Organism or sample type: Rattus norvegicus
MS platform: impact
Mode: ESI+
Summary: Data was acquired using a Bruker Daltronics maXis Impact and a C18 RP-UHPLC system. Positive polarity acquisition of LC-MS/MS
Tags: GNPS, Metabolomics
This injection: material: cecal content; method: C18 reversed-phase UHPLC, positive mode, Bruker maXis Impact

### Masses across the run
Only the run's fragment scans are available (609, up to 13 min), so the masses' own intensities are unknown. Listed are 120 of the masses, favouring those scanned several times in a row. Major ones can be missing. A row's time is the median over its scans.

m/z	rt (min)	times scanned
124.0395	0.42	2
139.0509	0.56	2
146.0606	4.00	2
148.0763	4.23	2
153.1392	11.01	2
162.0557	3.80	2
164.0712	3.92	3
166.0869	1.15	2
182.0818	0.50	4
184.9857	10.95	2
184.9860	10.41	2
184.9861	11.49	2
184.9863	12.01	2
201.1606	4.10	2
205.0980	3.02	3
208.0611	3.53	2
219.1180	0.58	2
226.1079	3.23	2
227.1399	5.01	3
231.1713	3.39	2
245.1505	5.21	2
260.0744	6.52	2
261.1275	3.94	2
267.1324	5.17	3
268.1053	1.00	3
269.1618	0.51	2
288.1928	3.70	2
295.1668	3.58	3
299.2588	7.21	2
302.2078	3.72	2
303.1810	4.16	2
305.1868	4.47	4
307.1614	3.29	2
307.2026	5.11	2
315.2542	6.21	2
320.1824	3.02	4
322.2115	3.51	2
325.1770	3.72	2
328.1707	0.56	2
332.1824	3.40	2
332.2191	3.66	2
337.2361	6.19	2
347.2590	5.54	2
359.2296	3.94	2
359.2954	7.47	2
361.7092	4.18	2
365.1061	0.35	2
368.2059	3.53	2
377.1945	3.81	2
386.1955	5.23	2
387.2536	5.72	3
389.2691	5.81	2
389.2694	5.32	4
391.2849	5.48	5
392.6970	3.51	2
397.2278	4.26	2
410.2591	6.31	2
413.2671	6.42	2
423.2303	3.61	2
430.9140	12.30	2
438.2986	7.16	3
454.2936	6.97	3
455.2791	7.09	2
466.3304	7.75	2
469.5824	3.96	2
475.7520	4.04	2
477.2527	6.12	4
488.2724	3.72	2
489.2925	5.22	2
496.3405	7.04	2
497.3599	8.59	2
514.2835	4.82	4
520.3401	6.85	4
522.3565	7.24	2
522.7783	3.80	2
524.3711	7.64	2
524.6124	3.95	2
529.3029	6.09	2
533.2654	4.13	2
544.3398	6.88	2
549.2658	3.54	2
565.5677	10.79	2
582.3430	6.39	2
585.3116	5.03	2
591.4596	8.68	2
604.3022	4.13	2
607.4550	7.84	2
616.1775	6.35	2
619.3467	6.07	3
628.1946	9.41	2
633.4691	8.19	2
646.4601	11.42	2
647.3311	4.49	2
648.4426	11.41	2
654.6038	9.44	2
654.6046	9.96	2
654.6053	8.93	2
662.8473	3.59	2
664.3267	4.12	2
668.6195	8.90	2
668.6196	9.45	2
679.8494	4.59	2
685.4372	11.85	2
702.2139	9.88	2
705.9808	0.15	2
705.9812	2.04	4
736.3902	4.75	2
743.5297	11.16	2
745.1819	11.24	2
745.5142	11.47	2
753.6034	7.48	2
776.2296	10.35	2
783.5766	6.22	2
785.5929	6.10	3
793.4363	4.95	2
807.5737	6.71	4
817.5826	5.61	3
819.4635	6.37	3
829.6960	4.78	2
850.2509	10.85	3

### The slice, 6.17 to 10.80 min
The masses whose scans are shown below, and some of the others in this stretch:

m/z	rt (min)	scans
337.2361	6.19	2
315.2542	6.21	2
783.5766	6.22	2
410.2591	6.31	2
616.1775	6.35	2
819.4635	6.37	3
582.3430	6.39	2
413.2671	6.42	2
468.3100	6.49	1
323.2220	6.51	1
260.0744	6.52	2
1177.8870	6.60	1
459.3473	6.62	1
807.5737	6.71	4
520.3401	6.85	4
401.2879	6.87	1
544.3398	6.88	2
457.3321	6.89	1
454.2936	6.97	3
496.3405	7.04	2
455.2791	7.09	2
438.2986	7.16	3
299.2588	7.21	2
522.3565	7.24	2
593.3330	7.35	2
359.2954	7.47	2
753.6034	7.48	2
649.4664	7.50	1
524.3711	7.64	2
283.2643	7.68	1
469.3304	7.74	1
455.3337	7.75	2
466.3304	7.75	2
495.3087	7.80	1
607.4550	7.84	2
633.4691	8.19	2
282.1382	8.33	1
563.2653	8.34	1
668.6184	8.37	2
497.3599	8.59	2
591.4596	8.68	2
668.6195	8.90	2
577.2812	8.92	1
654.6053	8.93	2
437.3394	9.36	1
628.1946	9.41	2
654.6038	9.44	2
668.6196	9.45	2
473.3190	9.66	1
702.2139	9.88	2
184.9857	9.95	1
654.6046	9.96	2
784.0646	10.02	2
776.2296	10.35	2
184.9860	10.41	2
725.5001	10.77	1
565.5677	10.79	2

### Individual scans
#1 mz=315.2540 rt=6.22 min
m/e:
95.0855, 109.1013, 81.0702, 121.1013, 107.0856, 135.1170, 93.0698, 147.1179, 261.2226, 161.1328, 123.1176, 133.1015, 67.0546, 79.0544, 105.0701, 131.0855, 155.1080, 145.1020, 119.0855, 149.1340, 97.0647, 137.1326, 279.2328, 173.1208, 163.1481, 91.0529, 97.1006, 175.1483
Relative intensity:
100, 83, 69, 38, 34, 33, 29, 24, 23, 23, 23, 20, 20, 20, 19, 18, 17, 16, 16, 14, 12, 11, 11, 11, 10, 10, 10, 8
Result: Likely formula C18H34O4 ([M+H]+, ion C18H35O4+). A better scan would help confirm this. Estimated probability 0.72.
Fragment ions: 67.0546: C5H7+; 79.0544: C6H7+; 81.0702: C6H9+; 93.0698: C7H9+; 95.0855: C7H11+; 97.0647: C6H9O+; 97.1006: C7H13+; 105.0701: C8H9+; 107.0856: C8H11+; 109.1013: C8H13+; 119.0855: C9H11+; 121.1013: C9H13+; 123.1176: C9H15+ (loss of C9H20O4); 131.0855: C10H11+; 133.1015: C10H13+; 135.1170: C10H15+; 137.1326: C10H17+ (loss of C8H18O4); 145.1020: C11H13+; 147.1179: C11H15+; 161.1328: C12H17+; 163.1481: C12H19+; 261.2226: C18H29O+ (loss of 3 H2O); 279.2328: C18H31O2+ (loss of 2 H2O)

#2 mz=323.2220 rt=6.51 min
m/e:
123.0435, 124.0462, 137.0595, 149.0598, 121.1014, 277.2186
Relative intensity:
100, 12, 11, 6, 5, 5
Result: Likely formula C19H30O4 ([M+H]+, ion C19H31O4+). A better scan would help confirm this. Estimated probability 0.87.
Fragment ions: 121.1014: C9H13+; 123.0435: C7H7O2+; 137.0595: C8H9O2+ (loss of C11H22O2); 149.0598: C9H9O2+ (loss of C10H22O2)

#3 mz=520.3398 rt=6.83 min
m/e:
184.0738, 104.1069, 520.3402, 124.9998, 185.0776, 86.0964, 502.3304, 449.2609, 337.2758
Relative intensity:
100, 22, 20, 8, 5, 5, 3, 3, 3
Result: LPC 18:2, C26H50NO7P, [M+H]+; lysophosphatidylcholine by its class-specific fragments.
Fragment ions: 86.0964: C5H12N+; 104.1069: C5H14NO+; 124.9998: C2H6O4P+; 184.0738: C5H15NO4P+; 520.3402: C26H51NO7P+ precursor

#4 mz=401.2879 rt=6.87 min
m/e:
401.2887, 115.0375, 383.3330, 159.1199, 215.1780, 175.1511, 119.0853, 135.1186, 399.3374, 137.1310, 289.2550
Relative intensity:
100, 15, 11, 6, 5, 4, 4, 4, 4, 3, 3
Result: Best ion formula, uncertain: C20H42NaO6+. A better scan would help confirm this.

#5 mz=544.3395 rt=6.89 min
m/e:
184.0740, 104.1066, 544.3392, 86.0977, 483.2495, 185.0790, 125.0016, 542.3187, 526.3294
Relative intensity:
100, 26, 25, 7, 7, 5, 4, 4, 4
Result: LPC 20:4, C28H50NO7P, [M+H]+; lysophosphatidylcholine by its class-specific fragments.
Fragment ions: 104.1066: C5H14NO+; 184.0740: C5H15NO4P+; 544.3392: C28H51NO7P+ precursor

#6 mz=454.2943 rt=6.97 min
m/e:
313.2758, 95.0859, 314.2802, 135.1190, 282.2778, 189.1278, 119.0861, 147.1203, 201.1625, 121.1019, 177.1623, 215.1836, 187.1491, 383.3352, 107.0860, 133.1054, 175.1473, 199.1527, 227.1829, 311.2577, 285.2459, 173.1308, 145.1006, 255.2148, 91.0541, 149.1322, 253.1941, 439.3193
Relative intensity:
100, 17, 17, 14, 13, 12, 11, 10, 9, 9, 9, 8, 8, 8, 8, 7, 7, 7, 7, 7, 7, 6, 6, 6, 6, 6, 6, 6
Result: [M+H]+ of LPE 16:0, C21H44NO7P (rule-based lipid annotation).
Fragment ions: 91.0541: C7H7+; 95.0859: C7H11+; 107.0860: C8H11+; 119.0861: C9H11+; 121.1019: C9H13+; 145.1006: C11H13+; 149.1322: C11H17+; 187.1491: C14H19+; 189.1278: C13H17O+; 253.1941: C12H30O3P+; 311.2577: C19H35O3+; 313.2758: C19H37O3+ (loss of C2H8NO4P)

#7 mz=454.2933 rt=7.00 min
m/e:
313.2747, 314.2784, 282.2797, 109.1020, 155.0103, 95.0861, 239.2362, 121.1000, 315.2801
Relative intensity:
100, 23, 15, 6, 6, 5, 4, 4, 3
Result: lysophosphatidylethanolamine; LPE 16:0; C21H44NO7P; [M+H]+.
Fragment ions: 95.0861: C7H11+; 109.1020: C8H13+; 155.0103: C3H8O5P+; 282.2797: C18H36NO+ (loss of C3H9O6P); 313.2747: C19H37O3+ (loss of C2H8NO4P)

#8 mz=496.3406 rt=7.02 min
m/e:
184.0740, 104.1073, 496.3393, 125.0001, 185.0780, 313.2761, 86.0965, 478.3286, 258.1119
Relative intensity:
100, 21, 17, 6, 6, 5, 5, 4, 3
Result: lysophosphatidylcholine; LPC 16:0; C24H50NO7P; [M+H]+. The spectrum gives chain length, not branching or attachment site.
Fragment ions: 86.0965: C5H12N+; 104.1073: C5H14NO+; 125.0001: C2H6O4P+; 184.0740: C5H15NO4P+; 313.2761: C19H37O3+ (loss of C5H14NO4P); 478.3286: C24H49NO6P+ (loss of H2O); 496.3393: C24H51NO7P+ precursor

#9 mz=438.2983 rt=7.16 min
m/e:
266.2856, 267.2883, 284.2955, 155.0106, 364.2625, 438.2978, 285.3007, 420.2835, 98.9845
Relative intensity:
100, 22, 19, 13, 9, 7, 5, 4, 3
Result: [M+H]+ of LPE O-16:1, C21H44NO6P; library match, given at the level the spectrum supports. (ether lysophosphatidylethanolamine).
Fragment ions: 98.9845: H4O4P+; 155.0106: C3H8O5P+; 266.2856: C18H36N+ (loss of C3H9O6P); 284.2955: C18H38NO+ (loss of C3H7O5P); 364.2625: C18H39NO4P+ (loss of C3H6O2); 438.2978: C21H45NO6P+ precursor

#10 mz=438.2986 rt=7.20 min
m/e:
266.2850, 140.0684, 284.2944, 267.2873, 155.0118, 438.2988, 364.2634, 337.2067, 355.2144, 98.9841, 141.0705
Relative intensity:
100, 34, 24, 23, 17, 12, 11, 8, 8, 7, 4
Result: Likely formula C21H44NO6P ([M+H]+, ion C21H45NO6P+). Estimated probability 0.94. Class: Glycerophospholipids.
Fragment ions: 98.9841: H4O4P+; 266.2850: C18H36N+ (loss of C3H9O6P); 284.2944: C18H38NO+ (loss of C3H7O5P); 364.2634: C18H39NO4P+ (loss of C3H6O2); 438.2988: C21H45NO6P+ precursor

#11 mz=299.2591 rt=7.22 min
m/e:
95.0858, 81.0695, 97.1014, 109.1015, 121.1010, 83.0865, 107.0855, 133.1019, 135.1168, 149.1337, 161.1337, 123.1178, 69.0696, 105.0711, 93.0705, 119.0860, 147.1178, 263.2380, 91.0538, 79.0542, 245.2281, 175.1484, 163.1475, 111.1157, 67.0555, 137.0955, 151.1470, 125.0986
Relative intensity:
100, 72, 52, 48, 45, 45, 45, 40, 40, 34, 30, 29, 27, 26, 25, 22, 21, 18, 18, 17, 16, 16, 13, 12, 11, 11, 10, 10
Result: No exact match. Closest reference: FA 18:2 ([M+H]+ 281.2475), shifted by +18.0106 (+H2O). Ion formula C18H35O3+. Probably water added: a hydrated form, or a less dehydrated ion of the same compound; the site is not known. The scaffold is a hypothesis.
Fragment ions: 69.0696: C5H9+; 81.0695: C6H9+; 83.0865: C6H11+; 91.0538: C7H7+; 93.0705: C7H9+; 95.0858: C7H11+; 97.1014: C7H13+; 105.0711: C8H9+; 107.0855: C8H11+; 109.1015: C8H13+ (loss of C10H22O3); 119.0860: C9H11+; 121.1010: C9H13+; 123.1178: C9H15+ (loss of C9H20O3); 133.1019: C10H13+; 135.1168: C10H15+; 137.0955: C9H13O+; 147.1178: C11H15+; 149.1337: C11H17+; 161.1337: C12H17+; 163.1475: C12H19+; 245.2281: C18H29+ (loss of 3 H2O); 263.2380: C18H31O+ (loss of 2 H2O)

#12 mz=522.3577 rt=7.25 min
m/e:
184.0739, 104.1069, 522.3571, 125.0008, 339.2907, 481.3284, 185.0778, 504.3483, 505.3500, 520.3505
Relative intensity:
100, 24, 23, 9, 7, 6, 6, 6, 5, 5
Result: [M+H]+ of LPC 18:1, C26H52NO7P (rule-based lipid annotation).
Fragment ions: 104.1069: C5H14NO+; 125.0008: C2H6O4P+; 184.0739: C5H15NO4P+; 339.2907: C21H39O3+ (loss of C5H14NO4P); 481.3284: C24H50O7P+ (loss of C2H3N); 504.3483: C26H51NO6P+ (loss of H2O)

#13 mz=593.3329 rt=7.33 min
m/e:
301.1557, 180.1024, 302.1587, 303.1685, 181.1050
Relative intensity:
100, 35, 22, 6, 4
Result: The ion is C33H45N4O6+. Estimated probability 1.00. Class: Tetrapyrroles and derivatives.
Fragment ions: 180.1024: C10H14NO2+; 301.1557: C17H21N2O3+

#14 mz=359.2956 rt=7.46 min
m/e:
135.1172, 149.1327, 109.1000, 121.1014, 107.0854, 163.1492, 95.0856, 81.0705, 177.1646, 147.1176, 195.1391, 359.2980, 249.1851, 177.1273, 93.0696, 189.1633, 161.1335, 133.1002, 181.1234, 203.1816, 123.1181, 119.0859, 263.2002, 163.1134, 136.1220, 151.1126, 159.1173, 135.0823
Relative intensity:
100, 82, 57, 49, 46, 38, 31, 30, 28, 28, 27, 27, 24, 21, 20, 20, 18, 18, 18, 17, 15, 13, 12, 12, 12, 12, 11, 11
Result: The ion is C24H39O2+. Estimated probability 1.00. Class: Steroids and steroid derivatives.
Fragment ions: 81.0705: C6H9+; 93.0696: C7H9+; 95.0856: C7H11+; 107.0854: C8H11+; 119.0859: C9H11+; 121.1014: C9H13+; 135.1172: C10H15+; 147.1176: C11H15+; 149.1327: C11H17+; 151.1126: C10H15O+; 159.1173: C12H15+; 161.1335: C12H17+ (loss of C12H22O2); 163.1492: C12H19+ (loss of C12H20O2); 177.1273: C12H17O+ (loss of C12H22O); 177.1646: C13H21+ (loss of C11H18O2); 181.1234: C11H17O2+ (loss of C13H22); 189.1633: C14H21+ (loss of C10H18O2); 195.1391: C12H19O2+ (loss of C12H20); 249.1851: C16H25O2+ (loss of C8H14); 263.2002: C17H27O2+ (loss of C7H12); 359.2980: C24H39O2+ precursor

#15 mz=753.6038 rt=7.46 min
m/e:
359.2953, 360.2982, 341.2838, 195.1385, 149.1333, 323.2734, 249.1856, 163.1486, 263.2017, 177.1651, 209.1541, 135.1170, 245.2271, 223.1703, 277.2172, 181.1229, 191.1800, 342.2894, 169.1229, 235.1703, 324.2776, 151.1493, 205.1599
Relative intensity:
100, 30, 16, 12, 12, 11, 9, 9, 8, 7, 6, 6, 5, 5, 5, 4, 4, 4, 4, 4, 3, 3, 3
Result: The ion is C48H81O6+. Estimated probability 1.00. Class: Steroids and steroid derivatives.
Fragment ions: 135.1170: C10H15+; 149.1333: C11H17+; 163.1486: C12H19+; 177.1651: C13H21+; 181.1229: C11H17O2+; 191.1800: C14H23+; 195.1385: C12H19O2+; 209.1541: C13H21O2+; 223.1703: C14H23O2+; 245.2271: C18H29+; 249.1856: C16H25O2+; 263.2017: C17H27O2+; 277.2172: C18H29O2+; 323.2734: C24H35+; 341.2838: C24H37O+; 359.2953: C24H39O2+

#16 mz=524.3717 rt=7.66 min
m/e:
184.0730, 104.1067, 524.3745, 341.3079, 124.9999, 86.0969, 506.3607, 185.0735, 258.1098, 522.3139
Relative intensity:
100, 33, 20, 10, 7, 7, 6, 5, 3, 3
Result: Fragments are those of a lysophosphatidylcholine. Mass fits LPC 18:0, C26H54NO7P, as [M+H]+. Branching and the place of the chain on the backbone are not determined.
Fragment ions: 86.0969: C5H12N+; 104.1067: C5H14NO+; 124.9999: C2H6O4P+; 184.0730: C5H15NO4P+; 506.3607: C26H53NO6P+ (loss of H2O); 524.3745: C26H55NO7P+ precursor

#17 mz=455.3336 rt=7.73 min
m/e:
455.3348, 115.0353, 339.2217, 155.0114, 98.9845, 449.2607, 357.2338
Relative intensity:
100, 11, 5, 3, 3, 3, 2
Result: Best ion formula, uncertain: C24H48NaO6+. A better scan would help confirm this.

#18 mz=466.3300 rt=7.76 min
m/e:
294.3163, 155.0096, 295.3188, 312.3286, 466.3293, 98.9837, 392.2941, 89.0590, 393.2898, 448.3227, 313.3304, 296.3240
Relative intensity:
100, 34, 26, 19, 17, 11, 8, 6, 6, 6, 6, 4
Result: Likely formula C23H48NO6P ([M+H]+, ion C23H49NO6P+). Estimated probability 0.98. Class: Glycerophospholipids.
Structure candidates for C23H48NO6P [M+H]+, most likely first: 0.09 CCCCCCCCC=CCCCCCCCCNCCOP(=O)(O)OCC(O)CO (in silico); 0.91 not listed
Fragment ions: 98.9837: H4O4P+; 294.3163: C20H40N+ (loss of C3H9O6P); 312.3286: C20H42NO+ (loss of C3H7O5P); 392.2941: C20H43NO4P+ (loss of C3H6O2); 466.3293: C23H49NO6P+ precursor

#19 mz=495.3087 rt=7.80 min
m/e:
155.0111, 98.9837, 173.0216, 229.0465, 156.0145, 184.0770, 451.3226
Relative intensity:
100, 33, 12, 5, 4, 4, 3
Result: Likely formula C24H47O8P ([M+H]+, ion C24H48O8P+). Estimated probability 0.91. Class: Glycerophospholipids. A better scan would help confirm this.
Fragment ions: 98.9837: H4O4P+; 155.0111: C3H8O5P+; 173.0216: C3H10O6P+; 229.0465: C6H14O7P+

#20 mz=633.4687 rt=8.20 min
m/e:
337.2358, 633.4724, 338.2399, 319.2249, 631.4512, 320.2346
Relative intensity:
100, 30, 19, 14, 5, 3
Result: Best ion formula, uncertain: C36H66NaO7+. A better scan would help confirm this. Estimated probability 0.69.
Fragment ions: 319.2249: C18H32NaO3+; 337.2358: C18H34NaO4+; 633.4724: C36H66NaO7+ precursor

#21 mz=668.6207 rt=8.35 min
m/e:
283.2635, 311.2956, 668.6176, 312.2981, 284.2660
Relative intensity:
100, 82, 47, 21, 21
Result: Best ion formula, uncertain: C41H82NO5+.
Fragment ions: 283.2635: C18H35O2+; 311.2956: C20H39O2+; 668.6176: C41H82NO5+ precursor

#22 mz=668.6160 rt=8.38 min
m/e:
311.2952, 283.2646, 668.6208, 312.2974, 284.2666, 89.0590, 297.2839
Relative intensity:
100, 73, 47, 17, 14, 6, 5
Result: Best ion formula, uncertain: C41H82NO5+.
Fragment ions: 283.2646: C18H35O2+; 311.2952: C20H39O2+; 668.6208: C41H82NO5+ precursor

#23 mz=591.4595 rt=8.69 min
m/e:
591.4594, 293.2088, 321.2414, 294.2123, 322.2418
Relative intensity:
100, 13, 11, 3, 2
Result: Best ion formula, uncertain: C34H64NaO6+. A better scan would help confirm this. Estimated probability 0.87.
Structure candidates for C34H64O6 [M+Na]+, most likely first: 0.17 4,7-di(nonanoyloxy)heptyl nonanoate, CCCCCCCCC(=O)OCCCC(CCCOC(=O)CCCCCCCC)OC(=O)CCCCCCCC; 0.83 not listed
Fragment ions: 293.2088: C16H30NaO3+; 591.4594: C34H64NaO6+ precursor

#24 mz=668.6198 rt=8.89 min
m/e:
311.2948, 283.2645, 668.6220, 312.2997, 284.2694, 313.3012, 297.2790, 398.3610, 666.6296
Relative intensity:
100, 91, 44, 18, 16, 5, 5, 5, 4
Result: Best ion formula, uncertain: C41H82NO5+.
Fragment ions: 283.2645: C18H35O2+; 297.2790: C19H37O2+; 311.2948: C20H39O2+; 668.6220: C41H82NO5+ precursor

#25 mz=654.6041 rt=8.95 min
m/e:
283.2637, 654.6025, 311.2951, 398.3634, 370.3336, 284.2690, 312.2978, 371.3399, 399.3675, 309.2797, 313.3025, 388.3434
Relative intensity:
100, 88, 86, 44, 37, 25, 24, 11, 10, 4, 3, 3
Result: Likely formula C40H79NO5 ([M+H]+, ion C40H80NO5+). Estimated probability 0.74. Class: Fatty Acyls.
Structure candidates for C40H79NO5 [M+H]+, most likely first: 0.22 CCCCCCCCCCCCCCCCCC(=O)OCCN(CCO)CCOC(=O)CCCCCCCCCCCCCCC (in silico); 0.78 not listed
Fragment ions: 283.2637: C18H35O2+; 311.2951: C20H39O2+; 370.3336: C22H44NO3+; 398.3634: C24H48NO3+; 654.6025: C40H80NO5+ precursor

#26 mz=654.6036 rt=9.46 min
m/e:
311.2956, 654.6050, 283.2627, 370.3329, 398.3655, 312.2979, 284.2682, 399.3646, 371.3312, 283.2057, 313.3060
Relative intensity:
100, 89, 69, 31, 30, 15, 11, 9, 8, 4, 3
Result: Likely formula C40H79NO5 ([M+H]+, ion C40H80NO5+). Estimated probability 0.74. Class: Fatty Acyls.
Structure candidates for C40H79NO5 [M+H]+, most likely first: 0.22 CCCCCCCCCCCCCCCCCC(=O)OCCN(CCO)CCOC(=O)CCCCCCCCCCCCCCC (in silico); 0.78 not listed
Fragment ions: 283.2627: C18H35O2+; 311.2956: C20H39O2+; 370.3329: C22H44NO3+; 398.3655: C24H48NO3+; 654.6050: C40H80NO5+ precursor

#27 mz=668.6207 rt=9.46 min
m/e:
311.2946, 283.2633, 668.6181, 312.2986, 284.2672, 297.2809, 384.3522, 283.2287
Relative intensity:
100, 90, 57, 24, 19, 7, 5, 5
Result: Best ion formula, uncertain: C41H82NO5+.
Fragment ions: 283.2287: C17H31O3+; 283.2633: C18H35O2+; 297.2809: C19H37O2+; 311.2946: C20H39O2+; 668.6181: C41H82NO5+ precursor

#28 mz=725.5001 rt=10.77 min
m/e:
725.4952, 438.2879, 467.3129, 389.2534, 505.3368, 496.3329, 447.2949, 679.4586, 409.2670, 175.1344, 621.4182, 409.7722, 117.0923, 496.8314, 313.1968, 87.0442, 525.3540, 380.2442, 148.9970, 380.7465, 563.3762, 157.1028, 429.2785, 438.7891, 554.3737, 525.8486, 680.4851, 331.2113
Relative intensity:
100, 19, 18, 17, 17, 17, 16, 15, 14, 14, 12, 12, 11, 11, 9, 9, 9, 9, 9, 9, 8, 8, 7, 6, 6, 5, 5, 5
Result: Neutral losses: C2H6O to 679.4586. Low-mass fragments fit 87.0442 C4H7O2+.

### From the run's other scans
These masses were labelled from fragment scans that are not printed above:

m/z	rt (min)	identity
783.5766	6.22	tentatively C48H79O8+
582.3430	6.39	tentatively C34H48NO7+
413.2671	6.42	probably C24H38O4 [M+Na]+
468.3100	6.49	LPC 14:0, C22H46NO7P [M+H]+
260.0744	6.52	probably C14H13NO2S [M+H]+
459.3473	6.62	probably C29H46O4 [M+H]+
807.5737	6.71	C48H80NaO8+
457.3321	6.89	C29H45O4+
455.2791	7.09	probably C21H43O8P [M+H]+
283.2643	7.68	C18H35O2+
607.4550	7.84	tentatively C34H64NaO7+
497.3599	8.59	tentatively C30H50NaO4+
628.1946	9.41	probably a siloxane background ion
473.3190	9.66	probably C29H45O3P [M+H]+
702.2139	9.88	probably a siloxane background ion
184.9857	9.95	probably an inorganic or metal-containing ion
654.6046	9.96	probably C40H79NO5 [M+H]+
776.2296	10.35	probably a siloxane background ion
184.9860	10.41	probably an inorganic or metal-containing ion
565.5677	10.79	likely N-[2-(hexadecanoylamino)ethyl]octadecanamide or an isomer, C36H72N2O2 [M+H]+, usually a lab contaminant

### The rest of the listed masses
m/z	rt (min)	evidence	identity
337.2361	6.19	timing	probably [M+Na]+ of the molecule that gives 315.2542 (C18H34O4)
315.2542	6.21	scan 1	probably C18H34O4 [M+H]+
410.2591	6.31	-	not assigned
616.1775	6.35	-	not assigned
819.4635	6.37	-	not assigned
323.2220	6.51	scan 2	probably C19H30O4 [M+H]+
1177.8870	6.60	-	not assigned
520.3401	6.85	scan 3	LPC 18:2, C26H50NO7P [M+H]+
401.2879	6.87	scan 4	tentatively C20H42NaO6+
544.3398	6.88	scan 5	LPC 20:4, C28H50NO7P [M+H]+
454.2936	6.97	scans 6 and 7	LPE 16:0, C21H44NO7P [M+H]+
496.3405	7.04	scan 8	LPC 16:0, C24H50NO7P [M+H]+
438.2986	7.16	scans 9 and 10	putatively LPE O-16:1, C21H44NO6P [M+H]+
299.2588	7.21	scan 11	C18H35O3+
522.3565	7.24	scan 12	LPC 18:1, C26H52NO7P [M+H]+
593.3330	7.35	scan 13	C33H45N4O6+
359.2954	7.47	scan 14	C24H39O2+
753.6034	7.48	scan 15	C48H81O6+
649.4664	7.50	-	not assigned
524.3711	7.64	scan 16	LPC 18:0, C26H54NO7P [M+H]+
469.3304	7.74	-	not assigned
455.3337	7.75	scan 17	tentatively C24H48NaO6+
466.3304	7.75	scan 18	probably C23H48NO6P [M+H]+
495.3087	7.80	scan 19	probably C24H47O8P [M+H]+
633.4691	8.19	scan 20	tentatively C36H66NaO7+
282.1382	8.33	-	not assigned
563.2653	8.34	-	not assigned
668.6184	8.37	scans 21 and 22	tentatively C41H82NO5+
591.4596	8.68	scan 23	tentatively C34H64NaO6+
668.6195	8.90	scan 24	tentatively C41H82NO5+
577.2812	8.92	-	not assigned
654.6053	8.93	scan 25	probably C40H79NO5 [M+H]+
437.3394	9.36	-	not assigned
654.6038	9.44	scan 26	probably C40H79NO5 [M+H]+
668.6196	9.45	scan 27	tentatively C41H82NO5+
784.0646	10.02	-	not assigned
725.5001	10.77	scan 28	not assigned

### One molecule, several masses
- At 6.21 min, 2 masses probably come from one molecule, C18H34O4: 315.2542 [M+H]+ and 337.2361 [M+Na]+.